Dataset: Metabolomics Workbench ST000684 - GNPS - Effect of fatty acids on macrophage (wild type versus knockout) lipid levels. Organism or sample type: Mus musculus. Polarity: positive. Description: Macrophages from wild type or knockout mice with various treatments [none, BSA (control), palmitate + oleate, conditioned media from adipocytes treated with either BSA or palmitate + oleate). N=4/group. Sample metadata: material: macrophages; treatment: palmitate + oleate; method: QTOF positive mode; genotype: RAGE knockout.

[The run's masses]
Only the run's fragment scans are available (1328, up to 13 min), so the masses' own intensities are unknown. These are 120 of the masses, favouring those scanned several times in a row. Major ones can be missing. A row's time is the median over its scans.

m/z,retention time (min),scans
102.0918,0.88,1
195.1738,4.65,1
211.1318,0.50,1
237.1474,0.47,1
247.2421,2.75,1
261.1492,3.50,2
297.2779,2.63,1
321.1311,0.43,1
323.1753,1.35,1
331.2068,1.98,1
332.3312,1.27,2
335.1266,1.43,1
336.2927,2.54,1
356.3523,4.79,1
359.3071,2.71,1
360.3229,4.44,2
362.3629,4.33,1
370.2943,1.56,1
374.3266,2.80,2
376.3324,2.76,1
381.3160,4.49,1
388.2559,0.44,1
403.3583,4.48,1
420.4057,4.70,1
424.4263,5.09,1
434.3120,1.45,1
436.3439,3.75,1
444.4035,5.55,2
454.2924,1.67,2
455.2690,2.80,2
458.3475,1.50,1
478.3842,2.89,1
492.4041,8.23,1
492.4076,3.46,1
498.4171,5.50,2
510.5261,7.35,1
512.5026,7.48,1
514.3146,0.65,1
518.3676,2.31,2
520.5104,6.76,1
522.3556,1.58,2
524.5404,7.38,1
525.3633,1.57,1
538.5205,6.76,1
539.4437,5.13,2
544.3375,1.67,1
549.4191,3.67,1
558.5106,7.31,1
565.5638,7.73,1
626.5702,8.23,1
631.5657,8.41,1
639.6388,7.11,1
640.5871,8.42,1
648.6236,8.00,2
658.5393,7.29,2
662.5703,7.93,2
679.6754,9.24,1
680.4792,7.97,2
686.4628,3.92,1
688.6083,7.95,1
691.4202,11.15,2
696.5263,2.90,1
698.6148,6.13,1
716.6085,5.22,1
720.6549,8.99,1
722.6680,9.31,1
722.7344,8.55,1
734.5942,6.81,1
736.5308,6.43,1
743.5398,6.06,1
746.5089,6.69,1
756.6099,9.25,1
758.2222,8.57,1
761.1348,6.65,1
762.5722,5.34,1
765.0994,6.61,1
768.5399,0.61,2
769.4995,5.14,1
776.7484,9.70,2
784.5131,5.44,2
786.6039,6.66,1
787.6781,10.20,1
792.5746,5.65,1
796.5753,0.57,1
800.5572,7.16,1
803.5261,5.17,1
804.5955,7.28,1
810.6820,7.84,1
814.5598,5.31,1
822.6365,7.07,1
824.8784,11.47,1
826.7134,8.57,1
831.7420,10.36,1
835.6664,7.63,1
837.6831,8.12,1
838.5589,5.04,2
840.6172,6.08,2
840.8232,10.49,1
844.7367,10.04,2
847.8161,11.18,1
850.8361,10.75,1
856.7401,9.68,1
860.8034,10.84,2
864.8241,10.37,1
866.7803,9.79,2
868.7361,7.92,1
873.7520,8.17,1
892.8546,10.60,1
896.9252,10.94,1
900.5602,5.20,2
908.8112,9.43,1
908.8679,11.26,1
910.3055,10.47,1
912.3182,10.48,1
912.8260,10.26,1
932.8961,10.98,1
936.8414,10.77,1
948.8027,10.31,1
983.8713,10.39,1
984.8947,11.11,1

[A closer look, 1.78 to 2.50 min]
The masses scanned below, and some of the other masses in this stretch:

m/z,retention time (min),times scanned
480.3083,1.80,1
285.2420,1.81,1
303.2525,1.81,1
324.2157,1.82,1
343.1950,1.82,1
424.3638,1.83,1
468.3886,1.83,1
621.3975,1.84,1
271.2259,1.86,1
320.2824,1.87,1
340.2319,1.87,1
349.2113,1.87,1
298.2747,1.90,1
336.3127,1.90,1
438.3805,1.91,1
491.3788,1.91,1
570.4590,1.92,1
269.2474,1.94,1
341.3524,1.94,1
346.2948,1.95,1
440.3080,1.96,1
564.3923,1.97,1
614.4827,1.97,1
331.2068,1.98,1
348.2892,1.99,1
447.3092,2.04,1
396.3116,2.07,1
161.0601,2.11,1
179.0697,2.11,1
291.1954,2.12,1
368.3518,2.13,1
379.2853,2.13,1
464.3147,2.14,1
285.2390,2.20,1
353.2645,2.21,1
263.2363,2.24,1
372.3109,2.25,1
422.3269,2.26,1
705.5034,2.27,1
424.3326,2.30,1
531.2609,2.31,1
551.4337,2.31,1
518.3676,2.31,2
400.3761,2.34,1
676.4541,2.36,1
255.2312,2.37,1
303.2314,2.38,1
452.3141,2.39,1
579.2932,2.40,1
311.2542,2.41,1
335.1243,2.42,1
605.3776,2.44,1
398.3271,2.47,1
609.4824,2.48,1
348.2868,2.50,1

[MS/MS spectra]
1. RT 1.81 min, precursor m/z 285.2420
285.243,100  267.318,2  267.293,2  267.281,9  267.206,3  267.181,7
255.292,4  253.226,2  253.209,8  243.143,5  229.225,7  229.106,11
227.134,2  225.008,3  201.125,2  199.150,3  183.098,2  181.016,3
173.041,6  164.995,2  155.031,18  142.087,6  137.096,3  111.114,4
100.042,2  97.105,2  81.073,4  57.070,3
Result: Ion formula probably C17H33O3+.

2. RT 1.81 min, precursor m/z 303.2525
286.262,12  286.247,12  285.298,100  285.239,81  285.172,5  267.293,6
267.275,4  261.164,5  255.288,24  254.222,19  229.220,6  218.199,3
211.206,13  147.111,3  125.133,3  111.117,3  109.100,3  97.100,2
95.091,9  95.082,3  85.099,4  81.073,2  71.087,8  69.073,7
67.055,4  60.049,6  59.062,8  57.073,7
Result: The ion is C17H35O4+. This scan alone may not settle the call.

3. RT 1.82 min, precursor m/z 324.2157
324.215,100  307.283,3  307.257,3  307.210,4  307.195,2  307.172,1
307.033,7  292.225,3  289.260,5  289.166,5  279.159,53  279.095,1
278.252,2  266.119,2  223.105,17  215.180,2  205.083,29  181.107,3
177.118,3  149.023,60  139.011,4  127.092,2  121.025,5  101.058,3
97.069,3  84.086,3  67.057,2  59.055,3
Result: Ion formula probably C18H30NO4+. This scan alone may not settle the call. Confidence 0.88.
Peaks:
- 149.023 C8H5O3+
- 279.159 C16H23O4+ loss of C2H7N
- 324.215 C18H30NO4+ (precursor)

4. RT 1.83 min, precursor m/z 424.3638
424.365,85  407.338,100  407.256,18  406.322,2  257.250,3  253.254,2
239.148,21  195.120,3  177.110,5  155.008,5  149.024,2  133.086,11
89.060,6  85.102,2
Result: Likely Laureth-5, CCCCCCCCCCCCOCCOCCOCCOCCOCCO or a close isomer (C22H46O6, [M+NH4]+). Confidence 0.76. Likely class: Organooxygen compounds.
Peaks:
- 239.148 C10H23O6+ loss of C12H27N
- 407.338 C22H47O6+ loss of NH3
- 424.365 C22H50NO6+ (precursor)

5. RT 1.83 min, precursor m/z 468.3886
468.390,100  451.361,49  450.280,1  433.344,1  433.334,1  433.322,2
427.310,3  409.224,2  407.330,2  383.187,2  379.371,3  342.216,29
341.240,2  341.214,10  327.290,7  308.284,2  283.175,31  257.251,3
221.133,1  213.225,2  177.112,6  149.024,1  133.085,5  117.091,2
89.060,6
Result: Tentatively Hexaethylene glycol monododecyl ether, CCCCCCCCCCCCOCCOCCOCCOCCOCCOCCO or a related isomer (C24H50O7, [M+NH4]+). Confidence 0.67.
Peaks:
- 283.175 C12H27O7+ loss of C12H27N
- 451.361 C24H51O7+ loss of NH3
- 468.390 C24H54NO7+ (precursor)

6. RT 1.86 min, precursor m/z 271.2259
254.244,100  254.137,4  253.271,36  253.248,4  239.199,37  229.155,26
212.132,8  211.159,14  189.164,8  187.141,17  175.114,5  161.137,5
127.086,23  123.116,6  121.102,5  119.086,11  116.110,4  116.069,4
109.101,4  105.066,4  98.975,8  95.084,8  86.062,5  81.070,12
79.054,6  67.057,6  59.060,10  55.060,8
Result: Losses from the precursor: CH4O to 239.199. By mass alone: 81.070 C6H9+, 59.060 C2H7N2+.

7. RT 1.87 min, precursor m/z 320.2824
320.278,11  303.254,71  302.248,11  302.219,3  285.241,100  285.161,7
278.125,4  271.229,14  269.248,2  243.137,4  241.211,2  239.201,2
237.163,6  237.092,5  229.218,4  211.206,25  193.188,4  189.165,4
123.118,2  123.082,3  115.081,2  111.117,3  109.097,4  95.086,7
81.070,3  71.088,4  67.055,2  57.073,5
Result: Losses from the precursor: NH3 to 303.254. By mass alone: 95.086 C7H11+.

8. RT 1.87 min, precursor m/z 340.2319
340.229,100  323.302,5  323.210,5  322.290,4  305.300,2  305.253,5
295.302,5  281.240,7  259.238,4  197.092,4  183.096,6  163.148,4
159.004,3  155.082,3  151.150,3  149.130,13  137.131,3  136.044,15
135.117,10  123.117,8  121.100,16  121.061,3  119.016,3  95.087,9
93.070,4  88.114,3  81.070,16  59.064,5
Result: Ion formula probably C19H34NO2S+.

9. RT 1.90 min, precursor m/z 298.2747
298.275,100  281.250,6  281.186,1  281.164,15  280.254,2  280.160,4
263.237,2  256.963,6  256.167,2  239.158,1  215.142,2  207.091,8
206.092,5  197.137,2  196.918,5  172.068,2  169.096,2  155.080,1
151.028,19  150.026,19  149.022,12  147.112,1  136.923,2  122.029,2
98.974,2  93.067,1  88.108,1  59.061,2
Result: Ion formula probably C18H36NO2+. This scan alone may not settle the call.

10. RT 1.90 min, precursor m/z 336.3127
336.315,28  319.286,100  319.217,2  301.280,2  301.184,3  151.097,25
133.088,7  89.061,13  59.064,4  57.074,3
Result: Tentatively Triethylene Glycol Monododecyl Ether, CCCCCCCCCCCCOCCOCCOCCO or a related isomer (C18H38O4, [M+NH4]+). This scan alone may not settle the call. Confidence 0.65.
Peaks:
- 151.097 C6H15O4+ loss of C12H27N
- 319.286 C18H39O4+ loss of NH3

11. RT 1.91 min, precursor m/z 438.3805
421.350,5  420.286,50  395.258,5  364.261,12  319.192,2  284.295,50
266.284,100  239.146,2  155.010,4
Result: Ion formula probably C23H52NO6+. This scan alone may not settle the call.

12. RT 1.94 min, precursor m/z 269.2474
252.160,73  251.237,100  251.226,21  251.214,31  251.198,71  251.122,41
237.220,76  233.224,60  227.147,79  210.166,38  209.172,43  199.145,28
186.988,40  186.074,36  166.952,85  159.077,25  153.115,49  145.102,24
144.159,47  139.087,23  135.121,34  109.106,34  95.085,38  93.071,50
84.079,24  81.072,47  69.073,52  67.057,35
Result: Losses from the precursor: H2O to 251.237. By mass alone: 95.085 C7H11+.

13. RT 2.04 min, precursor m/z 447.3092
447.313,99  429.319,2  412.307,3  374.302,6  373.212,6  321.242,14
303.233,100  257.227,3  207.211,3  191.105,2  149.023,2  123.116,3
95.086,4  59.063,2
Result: [M+H]+ of C27H42O5; best candidate, uncertain: CC(C)CCCC(C)C1CCC2C(=CC(=O)OC3(C)CCC(O)CC3=O)C(=O)CCC21C. Confidence 0.66.
Peaks:
- 95.086 C7H11+
- 303.233 C20H31O2+ loss of C7H12O3
- 321.242 C20H33O3+ loss of C7H10O2
- 447.313 C27H43O5+ (precursor)
Possible structures for C27H42O5 [M+H]+ (probability):
- CC(C)CCCC(C)C1CCC2C(=CC(=O)OC3(C)CCC(O)CC3=O)C(=O)CCC21C: 66%
- something else: 34%

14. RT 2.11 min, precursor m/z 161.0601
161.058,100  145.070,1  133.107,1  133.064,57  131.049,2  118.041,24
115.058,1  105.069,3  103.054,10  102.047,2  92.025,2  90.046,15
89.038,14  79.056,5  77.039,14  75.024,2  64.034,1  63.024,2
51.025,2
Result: The ion is C10H9O2+. May be an in-source fragment. Confidence 0.99.
Peaks:
- 77.039 C6H5+ loss of C4H4O2
- 89.038 C7H5+ loss of C3H4O2
- 90.046 C7H6+•
- 103.054 C8H7+ loss of C2H2O2
- 105.069 C8H9+ loss of C2O2
- 118.041 C8H6O+•
- 131.049 C9H7O+ loss of CH2O
- 133.064 C9H9O+ loss of CO
- 161.058 C10H9O2+ (precursor)

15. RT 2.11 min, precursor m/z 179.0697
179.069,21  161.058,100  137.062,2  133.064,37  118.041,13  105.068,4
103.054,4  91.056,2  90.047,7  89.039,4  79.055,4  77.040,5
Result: The ion is C10H11O3+. May be an in-source fragment.

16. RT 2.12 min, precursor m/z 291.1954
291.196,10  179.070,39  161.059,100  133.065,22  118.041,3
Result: Best structure, with high confidence: Octinoxate, CCCCC(CC)COC(=O)C=Cc1ccc(OC)cc1 (C18H26O3, [M+H]+). Confidence 0.99. Likely class: Cinnamic acids and derivatives.
Peaks:
- 133.065 C9H9O+ loss of C9H18O2
- 161.059 C10H9O2+ loss of C8H18O
- 179.070 C10H11O3+ loss of C8H16
- 291.196 C18H27O3+ (precursor)
Possible structures for C18H26O3 [M+H]+ (probability):
- Octinoxate, CCCCC(CC)COC(=O)C=Cc1ccc(OC)cc1: 99%
- something else: 1%

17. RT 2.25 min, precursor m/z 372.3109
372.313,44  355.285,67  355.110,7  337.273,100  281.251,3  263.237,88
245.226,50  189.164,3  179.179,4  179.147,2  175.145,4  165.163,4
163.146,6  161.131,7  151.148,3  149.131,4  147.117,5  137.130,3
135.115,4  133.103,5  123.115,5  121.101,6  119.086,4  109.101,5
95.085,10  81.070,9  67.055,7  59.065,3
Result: The ion is C21H42NO4+. Confidence 1.00. Likely class: Fatty Acyls.
Peaks:
- 67.055 C5H7+
- 81.070 C6H9+
- 95.085 C7H11+
- 109.101 C8H13+
- 119.086 C9H11+
- 121.101 C9H13+
- 147.117 C11H15+
- 165.163 C12H21+
- 245.226 C18H29+
- 263.237 C18H31O+
- 337.273 C21H37O3+ loss of H2O + NH3
- 355.285 C21H39O4+ loss of NH3
- 372.313 C21H42NO4+ (precursor)

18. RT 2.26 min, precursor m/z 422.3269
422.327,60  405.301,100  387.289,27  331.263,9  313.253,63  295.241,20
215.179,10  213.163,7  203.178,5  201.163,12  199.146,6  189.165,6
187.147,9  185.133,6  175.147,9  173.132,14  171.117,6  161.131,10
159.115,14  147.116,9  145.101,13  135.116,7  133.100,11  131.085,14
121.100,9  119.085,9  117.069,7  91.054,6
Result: The ion is C25H44NO4+. Confidence 1.00. Likely class: Glycerolipids.
Peaks:
- 91.054 C7H7+
- 117.069 C9H9+
- 119.085 C9H11+
- 121.100 C9H13+
- 131.085 C10H11+
- 135.116 C10H15+
- 145.101 C11H13+
- 147.116 C11H15+
- 171.117 C13H15+
- 173.132 C13H17+
- 175.147 C13H19+
- 185.133 C14H17+
- 187.147 C14H19+
- 189.165 C14H21+
- 201.163 C15H21+
- 203.178 C15H23+
- 213.163 C16H21+
- 215.179 C16H23+
- 295.241 C22H31+
- 313.253 C22H33O+
- 331.263 C22H35O2+ loss of C3H9NO2
- 387.289 C25H39O3+ loss of H2O + NH3
- 405.301 C25H41O4+ loss of NH3
- 422.327 C25H44NO4+ (precursor)

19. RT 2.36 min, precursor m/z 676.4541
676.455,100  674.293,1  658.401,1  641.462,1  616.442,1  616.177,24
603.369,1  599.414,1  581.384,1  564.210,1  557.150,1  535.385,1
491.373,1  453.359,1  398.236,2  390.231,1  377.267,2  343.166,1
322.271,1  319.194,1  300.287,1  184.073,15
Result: Ion formula probably C35H67NO9P+.

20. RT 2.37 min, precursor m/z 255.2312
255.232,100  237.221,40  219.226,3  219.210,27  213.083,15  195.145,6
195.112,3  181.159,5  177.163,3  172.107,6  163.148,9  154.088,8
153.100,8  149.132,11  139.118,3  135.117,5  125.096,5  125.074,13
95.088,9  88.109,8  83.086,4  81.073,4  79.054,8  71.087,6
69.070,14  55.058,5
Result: C16H31O2+; most likely C16H30O2 as [M+H]+. No structure assigned.

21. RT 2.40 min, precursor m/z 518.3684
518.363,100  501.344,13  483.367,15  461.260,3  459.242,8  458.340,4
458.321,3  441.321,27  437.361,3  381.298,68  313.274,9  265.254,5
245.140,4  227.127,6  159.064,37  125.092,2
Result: Losses from the precursor: NH3 to 501.344. Tentative formulas, best first: C27H52NO8+ 0.79. The first would be C27H48O8 as [M+NH4]+. If C27H52NO8+: fragments: 501.344 C27H49O8+, 441.321 C25H45O6+, 381.298 C23H41O4+, 313.274 C19H37O3+, 265.254 C18H33O+, 245.140 C12H21O5+, 227.127 C12H19O4+, 159.064 C7H11O4+.

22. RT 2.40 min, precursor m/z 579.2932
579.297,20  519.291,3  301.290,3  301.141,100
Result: Ion formula probably C32H44NaO8+. Confidence 0.72.
Peaks:
- 301.141 C16H22NaO4+
- 579.297 C32H44NaO8+ (precursor)

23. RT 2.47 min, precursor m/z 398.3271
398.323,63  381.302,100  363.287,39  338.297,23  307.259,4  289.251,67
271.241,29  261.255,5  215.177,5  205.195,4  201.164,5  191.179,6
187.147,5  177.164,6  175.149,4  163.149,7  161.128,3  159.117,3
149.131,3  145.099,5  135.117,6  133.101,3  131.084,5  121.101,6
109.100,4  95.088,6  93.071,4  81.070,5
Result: The ion is C23H44NO4+. Confidence 1.00.
Peaks:
- 81.070 C6H9+
- 121.101 C9H13+
- 135.117 C10H15+
- 163.149 C12H19+
- 177.164 C13H21+
- 187.147 C14H19+
- 191.179 C14H23+
- 201.164 C15H21+
- 271.241 C20H31+
- 289.251 C20H33O+
- 363.287 C23H39O3+ loss of H2O + NH3
- 381.302 C23H41O4+ loss of NH3
- 398.323 C23H44NO4+ (precursor)

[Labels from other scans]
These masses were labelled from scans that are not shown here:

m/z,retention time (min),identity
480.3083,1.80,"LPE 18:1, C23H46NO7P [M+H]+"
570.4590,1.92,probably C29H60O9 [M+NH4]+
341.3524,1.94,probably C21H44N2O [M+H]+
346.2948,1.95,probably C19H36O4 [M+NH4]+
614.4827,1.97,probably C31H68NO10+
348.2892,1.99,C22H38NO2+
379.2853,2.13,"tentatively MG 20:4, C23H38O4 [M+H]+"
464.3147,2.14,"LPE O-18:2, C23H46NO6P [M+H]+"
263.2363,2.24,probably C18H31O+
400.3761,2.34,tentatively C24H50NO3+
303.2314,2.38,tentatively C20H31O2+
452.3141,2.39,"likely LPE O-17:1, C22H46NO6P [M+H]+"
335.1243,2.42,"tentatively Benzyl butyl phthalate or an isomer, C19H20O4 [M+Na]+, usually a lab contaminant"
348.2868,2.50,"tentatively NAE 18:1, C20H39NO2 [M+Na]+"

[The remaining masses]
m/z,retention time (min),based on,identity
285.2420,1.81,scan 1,tentatively C17H33O3+
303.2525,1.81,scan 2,probably C17H35O4+
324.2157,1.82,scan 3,tentatively C18H30NO4+
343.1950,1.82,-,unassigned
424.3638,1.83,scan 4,"likely Laureth-5 or an isomer, C22H46O6 [M+NH4]+, usually a lab contaminant"
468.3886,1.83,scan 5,"tentatively Hexaethylene glycol monododecyl ether or an isomer, C24H50O7 [M+NH4]+, usually a lab contaminant"
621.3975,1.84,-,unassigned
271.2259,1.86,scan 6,unassigned
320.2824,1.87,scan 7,unassigned
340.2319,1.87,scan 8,tentatively C19H34NO2S+
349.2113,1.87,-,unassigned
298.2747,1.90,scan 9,tentatively C18H36NO2+
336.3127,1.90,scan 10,"tentatively Triethylene Glycol Monododecyl Ether or an isomer, C18H38O4 [M+NH4]+, usually a lab contaminant"
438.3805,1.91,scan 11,tentatively C23H52NO6+
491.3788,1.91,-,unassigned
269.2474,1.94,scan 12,unassigned
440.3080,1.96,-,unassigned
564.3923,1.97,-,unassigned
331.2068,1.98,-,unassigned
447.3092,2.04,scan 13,"tentatively CC(C)CCCC(C)C1CCC2C(=CC(=O)OC3(C)CCC(O)CC3=O)C(=O)CCC21C, C27H42O5 [M+H]+"
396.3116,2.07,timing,probably [M+NH4]+ of the molecule that gives 379.2853 (tentatively MG 20:4)
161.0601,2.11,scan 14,C10H9O2+
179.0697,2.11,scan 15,probably C10H11O3+
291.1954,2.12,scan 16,"Octinoxate, C18H26O3 [M+H]+, usually a lab contaminant"
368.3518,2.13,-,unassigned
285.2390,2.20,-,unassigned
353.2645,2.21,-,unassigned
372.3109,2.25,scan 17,C21H42NO4+
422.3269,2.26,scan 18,C25H44NO4+
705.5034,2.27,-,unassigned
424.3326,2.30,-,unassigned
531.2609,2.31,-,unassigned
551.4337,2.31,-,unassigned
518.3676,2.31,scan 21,unassigned
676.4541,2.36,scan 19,tentatively C35H67NO9P+
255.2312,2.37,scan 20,probably C16H30O2 [M+H]+
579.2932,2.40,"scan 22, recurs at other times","tentatively C32H44NaO8+ (perhaps background, or a peak's tail)"
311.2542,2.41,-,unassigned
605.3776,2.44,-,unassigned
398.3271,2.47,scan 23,C23H44NO4+
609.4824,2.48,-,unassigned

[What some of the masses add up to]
- At 2.13 min, 2 masses probably come from one molecule, tentatively MG 20:4 (C23H38O4): 379.2853 [M+H]+ and 396.3116 [M+NH4]+.